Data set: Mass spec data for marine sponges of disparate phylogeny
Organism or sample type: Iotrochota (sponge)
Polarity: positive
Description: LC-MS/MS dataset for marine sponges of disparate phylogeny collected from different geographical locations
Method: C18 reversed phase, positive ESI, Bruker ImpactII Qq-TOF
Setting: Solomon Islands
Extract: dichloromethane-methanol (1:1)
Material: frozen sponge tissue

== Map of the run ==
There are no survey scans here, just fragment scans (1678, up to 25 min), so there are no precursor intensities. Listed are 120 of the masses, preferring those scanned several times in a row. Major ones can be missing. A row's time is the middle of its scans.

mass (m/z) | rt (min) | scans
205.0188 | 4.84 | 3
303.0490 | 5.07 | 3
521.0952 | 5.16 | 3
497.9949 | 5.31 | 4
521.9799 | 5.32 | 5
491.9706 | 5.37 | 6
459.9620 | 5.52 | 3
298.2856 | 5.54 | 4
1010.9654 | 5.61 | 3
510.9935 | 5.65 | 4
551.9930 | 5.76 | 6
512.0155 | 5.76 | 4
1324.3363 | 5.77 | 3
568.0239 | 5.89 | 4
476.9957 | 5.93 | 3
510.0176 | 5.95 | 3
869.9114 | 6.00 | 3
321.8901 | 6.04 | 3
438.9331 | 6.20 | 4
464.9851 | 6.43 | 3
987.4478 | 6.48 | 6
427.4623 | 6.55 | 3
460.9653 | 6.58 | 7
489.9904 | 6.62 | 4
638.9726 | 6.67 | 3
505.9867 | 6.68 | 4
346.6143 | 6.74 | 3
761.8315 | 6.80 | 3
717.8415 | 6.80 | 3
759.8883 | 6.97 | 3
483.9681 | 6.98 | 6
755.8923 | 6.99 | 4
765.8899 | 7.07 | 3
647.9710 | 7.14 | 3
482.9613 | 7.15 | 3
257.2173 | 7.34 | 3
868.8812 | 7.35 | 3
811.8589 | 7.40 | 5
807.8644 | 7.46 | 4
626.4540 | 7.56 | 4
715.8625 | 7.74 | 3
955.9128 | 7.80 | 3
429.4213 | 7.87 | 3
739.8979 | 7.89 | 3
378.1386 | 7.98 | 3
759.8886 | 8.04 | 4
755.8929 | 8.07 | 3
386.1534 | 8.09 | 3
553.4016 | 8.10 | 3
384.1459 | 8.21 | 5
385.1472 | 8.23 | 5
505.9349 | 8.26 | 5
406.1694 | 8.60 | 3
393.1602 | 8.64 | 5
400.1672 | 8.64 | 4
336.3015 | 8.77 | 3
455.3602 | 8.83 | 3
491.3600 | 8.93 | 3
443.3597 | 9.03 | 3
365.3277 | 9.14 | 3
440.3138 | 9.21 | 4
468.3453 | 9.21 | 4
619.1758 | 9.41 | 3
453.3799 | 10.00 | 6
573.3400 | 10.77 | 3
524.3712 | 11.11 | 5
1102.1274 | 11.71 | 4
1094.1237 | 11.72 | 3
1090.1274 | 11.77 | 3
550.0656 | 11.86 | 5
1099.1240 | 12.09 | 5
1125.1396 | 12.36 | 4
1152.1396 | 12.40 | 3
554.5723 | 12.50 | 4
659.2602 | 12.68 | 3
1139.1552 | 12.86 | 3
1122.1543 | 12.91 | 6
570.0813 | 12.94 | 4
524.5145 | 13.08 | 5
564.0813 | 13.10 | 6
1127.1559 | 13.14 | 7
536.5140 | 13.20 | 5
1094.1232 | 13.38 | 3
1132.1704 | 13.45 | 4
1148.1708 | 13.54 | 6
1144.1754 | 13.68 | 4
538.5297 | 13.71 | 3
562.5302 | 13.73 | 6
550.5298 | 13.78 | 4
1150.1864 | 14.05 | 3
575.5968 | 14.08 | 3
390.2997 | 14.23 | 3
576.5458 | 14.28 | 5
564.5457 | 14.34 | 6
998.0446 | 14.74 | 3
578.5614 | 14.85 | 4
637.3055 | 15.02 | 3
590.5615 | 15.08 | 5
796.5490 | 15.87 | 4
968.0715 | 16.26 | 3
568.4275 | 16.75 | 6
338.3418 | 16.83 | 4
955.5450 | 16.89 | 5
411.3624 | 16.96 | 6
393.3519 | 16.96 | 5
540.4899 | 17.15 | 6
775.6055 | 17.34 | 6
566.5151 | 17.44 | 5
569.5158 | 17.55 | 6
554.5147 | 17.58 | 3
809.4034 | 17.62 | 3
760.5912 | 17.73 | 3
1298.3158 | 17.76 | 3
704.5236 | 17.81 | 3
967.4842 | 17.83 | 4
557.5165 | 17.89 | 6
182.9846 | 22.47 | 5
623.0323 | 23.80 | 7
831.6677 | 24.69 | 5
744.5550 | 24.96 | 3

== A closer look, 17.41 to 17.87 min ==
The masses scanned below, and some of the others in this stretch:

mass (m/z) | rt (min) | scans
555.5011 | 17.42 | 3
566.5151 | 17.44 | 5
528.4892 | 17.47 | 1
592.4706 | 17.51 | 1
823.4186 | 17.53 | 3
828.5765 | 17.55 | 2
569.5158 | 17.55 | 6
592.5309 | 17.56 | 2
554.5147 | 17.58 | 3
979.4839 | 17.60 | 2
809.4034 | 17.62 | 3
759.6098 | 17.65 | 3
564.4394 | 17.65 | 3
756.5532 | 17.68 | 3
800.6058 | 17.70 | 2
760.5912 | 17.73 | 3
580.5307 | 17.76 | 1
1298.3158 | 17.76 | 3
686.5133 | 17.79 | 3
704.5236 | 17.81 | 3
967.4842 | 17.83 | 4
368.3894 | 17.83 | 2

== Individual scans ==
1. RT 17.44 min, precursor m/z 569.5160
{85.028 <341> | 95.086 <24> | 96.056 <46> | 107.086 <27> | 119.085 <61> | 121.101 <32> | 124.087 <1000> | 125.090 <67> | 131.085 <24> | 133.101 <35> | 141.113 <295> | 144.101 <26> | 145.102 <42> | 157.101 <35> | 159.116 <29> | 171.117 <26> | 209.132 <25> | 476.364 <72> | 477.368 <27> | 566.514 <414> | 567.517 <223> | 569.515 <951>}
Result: Best ion formula, uncertain: C36H65N4O+.
Fragment ions: 569.515 precursor; 145.102 C11H13+; 141.113 C6H13N4+; 124.087 C6H10N3+; 119.085 C9H11+; 96.056 C4H6N3+

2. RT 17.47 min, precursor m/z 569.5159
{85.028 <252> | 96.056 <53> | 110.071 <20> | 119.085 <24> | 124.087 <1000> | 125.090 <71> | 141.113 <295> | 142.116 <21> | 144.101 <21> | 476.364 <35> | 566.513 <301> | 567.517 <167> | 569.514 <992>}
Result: Best ion formula, uncertain: C36H65N4O+.
Fragment ions: 569.514 precursor; 141.113 C6H13N4+; 124.087 C6H10N3+; 96.056 C4H6N3+

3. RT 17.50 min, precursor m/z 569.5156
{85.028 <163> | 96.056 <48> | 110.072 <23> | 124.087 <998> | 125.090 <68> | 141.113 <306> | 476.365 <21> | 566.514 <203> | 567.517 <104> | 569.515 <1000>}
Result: Best ion formula, uncertain: C36H65N4O+.
Fragment ions: 569.515 precursor; 141.113 C6H13N4+; 124.087 C6H10N3+; 96.056 C4H6N3+

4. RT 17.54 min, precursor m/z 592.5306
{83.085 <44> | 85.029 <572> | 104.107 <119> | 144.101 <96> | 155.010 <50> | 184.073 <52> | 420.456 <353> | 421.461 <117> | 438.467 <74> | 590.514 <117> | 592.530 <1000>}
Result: A weak lead: CAR 30:2, C37H69NO4, [M+H]+.
Fragment ions: 592.530 precursor; 438.467 C29H60NO+ (loss of C8H10O3); 420.456 C29H58N+ (loss of C8H12O4); 144.101 C7H14NO2+; 104.107 C5H14NO+; 85.029 C4H5O2+; 83.085 C6H11+

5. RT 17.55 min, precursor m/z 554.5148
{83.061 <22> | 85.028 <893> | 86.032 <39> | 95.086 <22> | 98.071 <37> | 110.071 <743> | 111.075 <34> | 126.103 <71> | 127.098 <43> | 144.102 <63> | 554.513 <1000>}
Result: Best ion formula, uncertain: C34H68NO4+.
Fragment ions: 554.513 precursor; 144.102 C7H14NO2+; 85.028 C4H5O2+

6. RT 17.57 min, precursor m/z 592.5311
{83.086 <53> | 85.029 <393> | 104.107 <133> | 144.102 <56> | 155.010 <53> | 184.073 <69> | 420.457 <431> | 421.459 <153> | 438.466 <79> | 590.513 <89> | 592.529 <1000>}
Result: A weak lead: CAR 30:2, C37H69NO4, [M+H]+.
Fragment ions: 592.529 precursor; 438.466 C29H60NO+ (loss of C8H10O3); 420.457 C29H58N+ (loss of C8H12O4); 144.102 C7H14NO2+; 104.107 C5H14NO+; 85.029 C4H5O2+; 83.086 C6H11+

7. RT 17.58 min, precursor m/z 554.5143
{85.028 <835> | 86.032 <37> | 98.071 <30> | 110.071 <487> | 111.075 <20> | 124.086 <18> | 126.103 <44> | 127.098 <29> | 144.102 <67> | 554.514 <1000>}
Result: Best ion formula, uncertain: C34H68NO4+. Class: Fatty Acyls.
Fragment ions: 554.514 precursor; 144.102 C7H14NO2+; 85.028 C4H5O2+

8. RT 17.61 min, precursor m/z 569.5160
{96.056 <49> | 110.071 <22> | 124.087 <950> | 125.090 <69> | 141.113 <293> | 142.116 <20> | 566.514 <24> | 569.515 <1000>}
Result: Best ion formula, uncertain: C36H65N4O+.
Fragment ions: 569.515 precursor; 141.113 C6H13N4+; 124.087 C6H10N3+; 96.056 C4H6N3+

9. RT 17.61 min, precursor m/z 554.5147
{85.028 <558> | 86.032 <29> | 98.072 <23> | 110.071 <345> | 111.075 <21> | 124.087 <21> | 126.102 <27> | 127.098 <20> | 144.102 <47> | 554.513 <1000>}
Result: Best ion formula, uncertain: C34H68NO4+.
Fragment ions: 554.513 precursor; 144.102 C7H14NO2+; 85.028 C4H5O2+

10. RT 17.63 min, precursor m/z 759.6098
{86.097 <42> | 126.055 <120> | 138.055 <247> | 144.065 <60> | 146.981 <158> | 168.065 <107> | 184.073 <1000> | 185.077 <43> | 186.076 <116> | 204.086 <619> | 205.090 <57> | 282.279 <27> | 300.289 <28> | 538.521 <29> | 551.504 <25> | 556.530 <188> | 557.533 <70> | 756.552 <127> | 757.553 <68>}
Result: Mass differences fit C8H13NO5 to 556.530. Fragments with one fitting formula: 144.065 C6H10NO3+, 126.055 C6H8NO2+.

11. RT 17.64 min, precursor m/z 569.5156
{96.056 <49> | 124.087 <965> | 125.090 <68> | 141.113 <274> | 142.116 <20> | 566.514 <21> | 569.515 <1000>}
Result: Best ion formula, uncertain: C36H65N4O+.
Fragment ions: 569.515 precursor; 141.113 C6H13N4+; 124.087 C6H10N3+; 96.056 C4H6N3+

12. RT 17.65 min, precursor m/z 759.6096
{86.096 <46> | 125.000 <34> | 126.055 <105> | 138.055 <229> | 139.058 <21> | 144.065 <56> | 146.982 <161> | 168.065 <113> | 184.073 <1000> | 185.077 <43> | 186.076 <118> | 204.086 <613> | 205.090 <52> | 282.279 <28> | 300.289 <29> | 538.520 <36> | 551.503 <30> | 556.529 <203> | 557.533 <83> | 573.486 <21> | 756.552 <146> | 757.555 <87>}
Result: Mass differences fit C8H13NO5 to 556.529. Fragments with one fitting formula: 168.065 C8H10NO3+, 144.065 C6H10NO3+, 138.055 C7H8NO2+, 126.055 C6H8NO2+.

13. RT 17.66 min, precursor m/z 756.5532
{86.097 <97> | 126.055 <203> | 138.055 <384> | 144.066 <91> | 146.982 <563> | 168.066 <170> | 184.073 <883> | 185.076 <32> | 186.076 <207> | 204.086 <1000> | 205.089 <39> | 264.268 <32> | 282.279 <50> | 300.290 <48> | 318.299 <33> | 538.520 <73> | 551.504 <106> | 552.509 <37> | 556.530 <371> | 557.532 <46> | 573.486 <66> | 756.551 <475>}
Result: Best ion formula, uncertain: C42H79NO8P+.
Fragment ions: 756.551 precursor; 573.486 C37H65O4+ (loss of C5H14NO4P); 556.530 C34H70NO4+; 551.504 C35H67O4+; 538.520 C34H68NO3+; 300.290 C18H38NO2+; 282.279 C18H36NO+; 204.086 C8H14NO5+; 184.073 C5H15NO4P+; 168.066 C8H10NO3+; 144.066 C6H10NO3+; 138.055 C7H8NO2+; 126.055 C6H8NO2+; 86.097 C5H12N+

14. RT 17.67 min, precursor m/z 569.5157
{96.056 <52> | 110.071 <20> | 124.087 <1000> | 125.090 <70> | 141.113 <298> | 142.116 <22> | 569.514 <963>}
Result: Best ion formula, uncertain: C36H65N4O+.
Fragment ions: 569.514 precursor; 141.113 C6H13N4+; 124.087 C6H10N3+; 96.056 C4H6N3+

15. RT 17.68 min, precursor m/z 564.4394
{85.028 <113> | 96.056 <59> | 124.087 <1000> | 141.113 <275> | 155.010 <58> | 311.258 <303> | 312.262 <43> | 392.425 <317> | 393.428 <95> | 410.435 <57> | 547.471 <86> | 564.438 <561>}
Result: Fragments with one fitting formula: 124.087 C6H10N3+, 85.028 C4H5O2+.

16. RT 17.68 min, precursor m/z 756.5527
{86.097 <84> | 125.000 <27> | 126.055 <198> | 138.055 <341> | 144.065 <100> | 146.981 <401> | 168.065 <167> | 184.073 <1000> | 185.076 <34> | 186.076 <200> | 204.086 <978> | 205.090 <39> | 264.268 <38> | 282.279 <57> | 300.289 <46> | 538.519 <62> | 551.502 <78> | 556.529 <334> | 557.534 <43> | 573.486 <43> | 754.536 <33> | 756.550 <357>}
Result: C42H79NO8P+; most likely C42H78NO8P as [M+H]+. No structure assigned. A better scan would help confirm this.
Fragment ions: 756.550 precursor; 573.486 C37H65O4+ (loss of C5H14NO4P); 556.529 C34H70NO4+; 551.502 C35H67O4+; 538.519 C34H68NO3+; 300.289 C18H38NO2+; 282.279 C18H36NO+; 204.086 C8H14NO5+; 184.073 C5H15NO4P+; 168.065 C8H10NO3+; 144.065 C6H10NO3+; 138.055 C7H8NO2+; 126.055 C6H8NO2+; 86.097 C5H12N+

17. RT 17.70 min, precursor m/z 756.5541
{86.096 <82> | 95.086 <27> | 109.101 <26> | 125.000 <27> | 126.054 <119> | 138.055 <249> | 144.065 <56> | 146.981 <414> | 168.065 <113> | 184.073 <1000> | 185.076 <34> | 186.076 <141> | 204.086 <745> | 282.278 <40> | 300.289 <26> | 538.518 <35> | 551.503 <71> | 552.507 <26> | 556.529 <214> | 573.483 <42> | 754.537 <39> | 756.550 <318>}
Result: C42H79NO8P+; most likely C42H78NO8P as [M+H]+. No structure assigned.
Fragment ions: 756.550 precursor; 556.529 C34H70NO4+; 551.503 C35H67O4+; 282.278 C18H36NO+; 204.086 C8H14NO5+; 184.073 C5H15NO4P+; 168.065 C8H10NO3+; 144.065 C6H10NO3+; 138.055 C7H8NO2+; 126.054 C6H8NO2+; 86.096 C5H12N+

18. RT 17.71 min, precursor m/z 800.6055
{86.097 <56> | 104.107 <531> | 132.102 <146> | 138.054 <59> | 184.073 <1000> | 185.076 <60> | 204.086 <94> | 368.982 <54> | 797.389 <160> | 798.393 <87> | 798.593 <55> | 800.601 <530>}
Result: Fragments with one fitting formula: 104.107 C5H14NO+, 86.097 C5H12N+.

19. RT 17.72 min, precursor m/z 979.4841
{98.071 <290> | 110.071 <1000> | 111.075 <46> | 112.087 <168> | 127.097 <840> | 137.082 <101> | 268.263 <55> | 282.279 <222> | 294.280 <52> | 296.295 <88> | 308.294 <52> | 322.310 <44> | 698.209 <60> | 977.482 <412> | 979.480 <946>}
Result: Fragments with one fitting formula: 127.097 C5H11N4+, 110.071 C5H8N3+.

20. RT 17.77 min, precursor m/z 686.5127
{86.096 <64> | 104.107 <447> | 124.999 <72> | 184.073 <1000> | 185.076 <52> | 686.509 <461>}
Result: Lipid: PC O-30:3 (C38H72NO7P, [M+H]+). Only the total of carbons and double bonds is known.
Fragment ions: 686.509 precursor; 184.073 C5H15NO4P+; 124.999 C2H6O4P+; 104.107 C5H14NO+; 86.096 C5H12N+

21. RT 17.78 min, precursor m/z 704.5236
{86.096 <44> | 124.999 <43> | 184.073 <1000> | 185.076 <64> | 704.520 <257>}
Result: Level 3: PC 30:1 | C38H74NO8P | [M+H]+. Sum composition; the individual chains are not resolved.
Fragment ions: 704.520 precursor; 184.073 C5H15NO4P+; 124.999 C2H6O4P+; 86.096 C5H12N+

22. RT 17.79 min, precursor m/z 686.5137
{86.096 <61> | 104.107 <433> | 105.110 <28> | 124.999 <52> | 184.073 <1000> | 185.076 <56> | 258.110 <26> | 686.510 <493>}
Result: ether phosphatidylcholine; PC O-30:3; C38H72NO7P; [M+H]+. Sum composition; the individual chains are not resolved.
Fragment ions: 686.510 precursor; 184.073 C5H15NO4P+; 124.999 C2H6O4P+; 104.107 C5H14NO+; 86.096 C5H12N+

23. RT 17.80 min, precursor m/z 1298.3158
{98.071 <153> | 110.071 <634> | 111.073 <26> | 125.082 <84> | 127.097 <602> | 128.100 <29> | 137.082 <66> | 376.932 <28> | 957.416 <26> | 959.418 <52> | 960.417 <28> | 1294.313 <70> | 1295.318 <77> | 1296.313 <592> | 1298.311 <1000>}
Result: Fragments with one fitting formula: 127.097 C5H11N4+, 125.082 C5H9N4+, 110.071 C5H8N3+, 98.071 C4H8N3+.

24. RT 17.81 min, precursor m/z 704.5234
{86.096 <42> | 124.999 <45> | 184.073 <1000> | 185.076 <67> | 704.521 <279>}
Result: PC 30:1, C38H74NO8P, [M+H]+; phosphatidylcholine by its class-specific fragments. Sum composition; the individual chains are not resolved.
Fragment ions: 704.521 precursor; 184.073 C5H15NO4P+; 124.999 C2H6O4P+; 86.096 C5H12N+

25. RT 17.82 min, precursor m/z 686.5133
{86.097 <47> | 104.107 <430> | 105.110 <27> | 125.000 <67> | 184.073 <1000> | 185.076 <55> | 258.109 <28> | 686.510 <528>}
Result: Level 3: PC O-30:3 | C38H72NO7P | [M+H]+. Only the total of carbons and double bonds is known.
Fragment ions: 686.510 precursor; 184.073 C5H15NO4P+; 125.000 C2H6O4P+; 104.107 C5H14NO+; 86.097 C5H12N+

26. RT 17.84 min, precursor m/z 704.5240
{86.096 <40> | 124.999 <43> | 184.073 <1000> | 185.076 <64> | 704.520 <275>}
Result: Level 3: PC 30:1 | C38H74NO8P | [M+H]+. Sum composition; the individual chains are not resolved.
Fragment ions: 704.520 precursor; 184.073 C5H15NO4P+; 124.999 C2H6O4P+

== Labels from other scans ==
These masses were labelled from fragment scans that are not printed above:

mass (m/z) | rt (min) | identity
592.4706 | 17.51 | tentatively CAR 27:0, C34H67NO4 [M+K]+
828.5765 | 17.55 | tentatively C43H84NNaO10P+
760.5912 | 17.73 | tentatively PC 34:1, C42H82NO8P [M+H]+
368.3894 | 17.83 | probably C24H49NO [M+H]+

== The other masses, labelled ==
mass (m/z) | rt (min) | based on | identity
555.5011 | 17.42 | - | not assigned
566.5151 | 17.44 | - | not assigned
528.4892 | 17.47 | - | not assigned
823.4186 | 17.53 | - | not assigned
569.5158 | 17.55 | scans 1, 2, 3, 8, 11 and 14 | tentatively C36H65N4O+
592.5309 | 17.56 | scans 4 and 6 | tentatively CAR 30:2, C37H69NO4 [M+H]+
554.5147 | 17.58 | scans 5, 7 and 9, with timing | probably [M+H]+ of the molecule that gives 592.4706 (tentatively CAR 27:0)
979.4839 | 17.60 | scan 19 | not assigned
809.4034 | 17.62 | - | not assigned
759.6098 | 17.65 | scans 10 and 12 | not assigned
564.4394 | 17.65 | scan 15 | not assigned
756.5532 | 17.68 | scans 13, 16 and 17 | probably C42H78NO8P [M+H]+
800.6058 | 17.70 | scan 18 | not assigned
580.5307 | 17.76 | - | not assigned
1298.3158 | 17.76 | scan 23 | not assigned
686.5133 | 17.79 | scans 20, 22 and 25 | PC O-30:3, C38H72NO7P [M+H]+
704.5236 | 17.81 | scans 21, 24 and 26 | PC 30:1, C38H74NO8P [M+H]+
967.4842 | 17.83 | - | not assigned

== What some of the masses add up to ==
- At 17.51 min, 2 masses probably come from one molecule, tentatively CAR 27:0 (C34H67NO4): 592.4706 [M+K]+ and 554.5147 [M+H]+.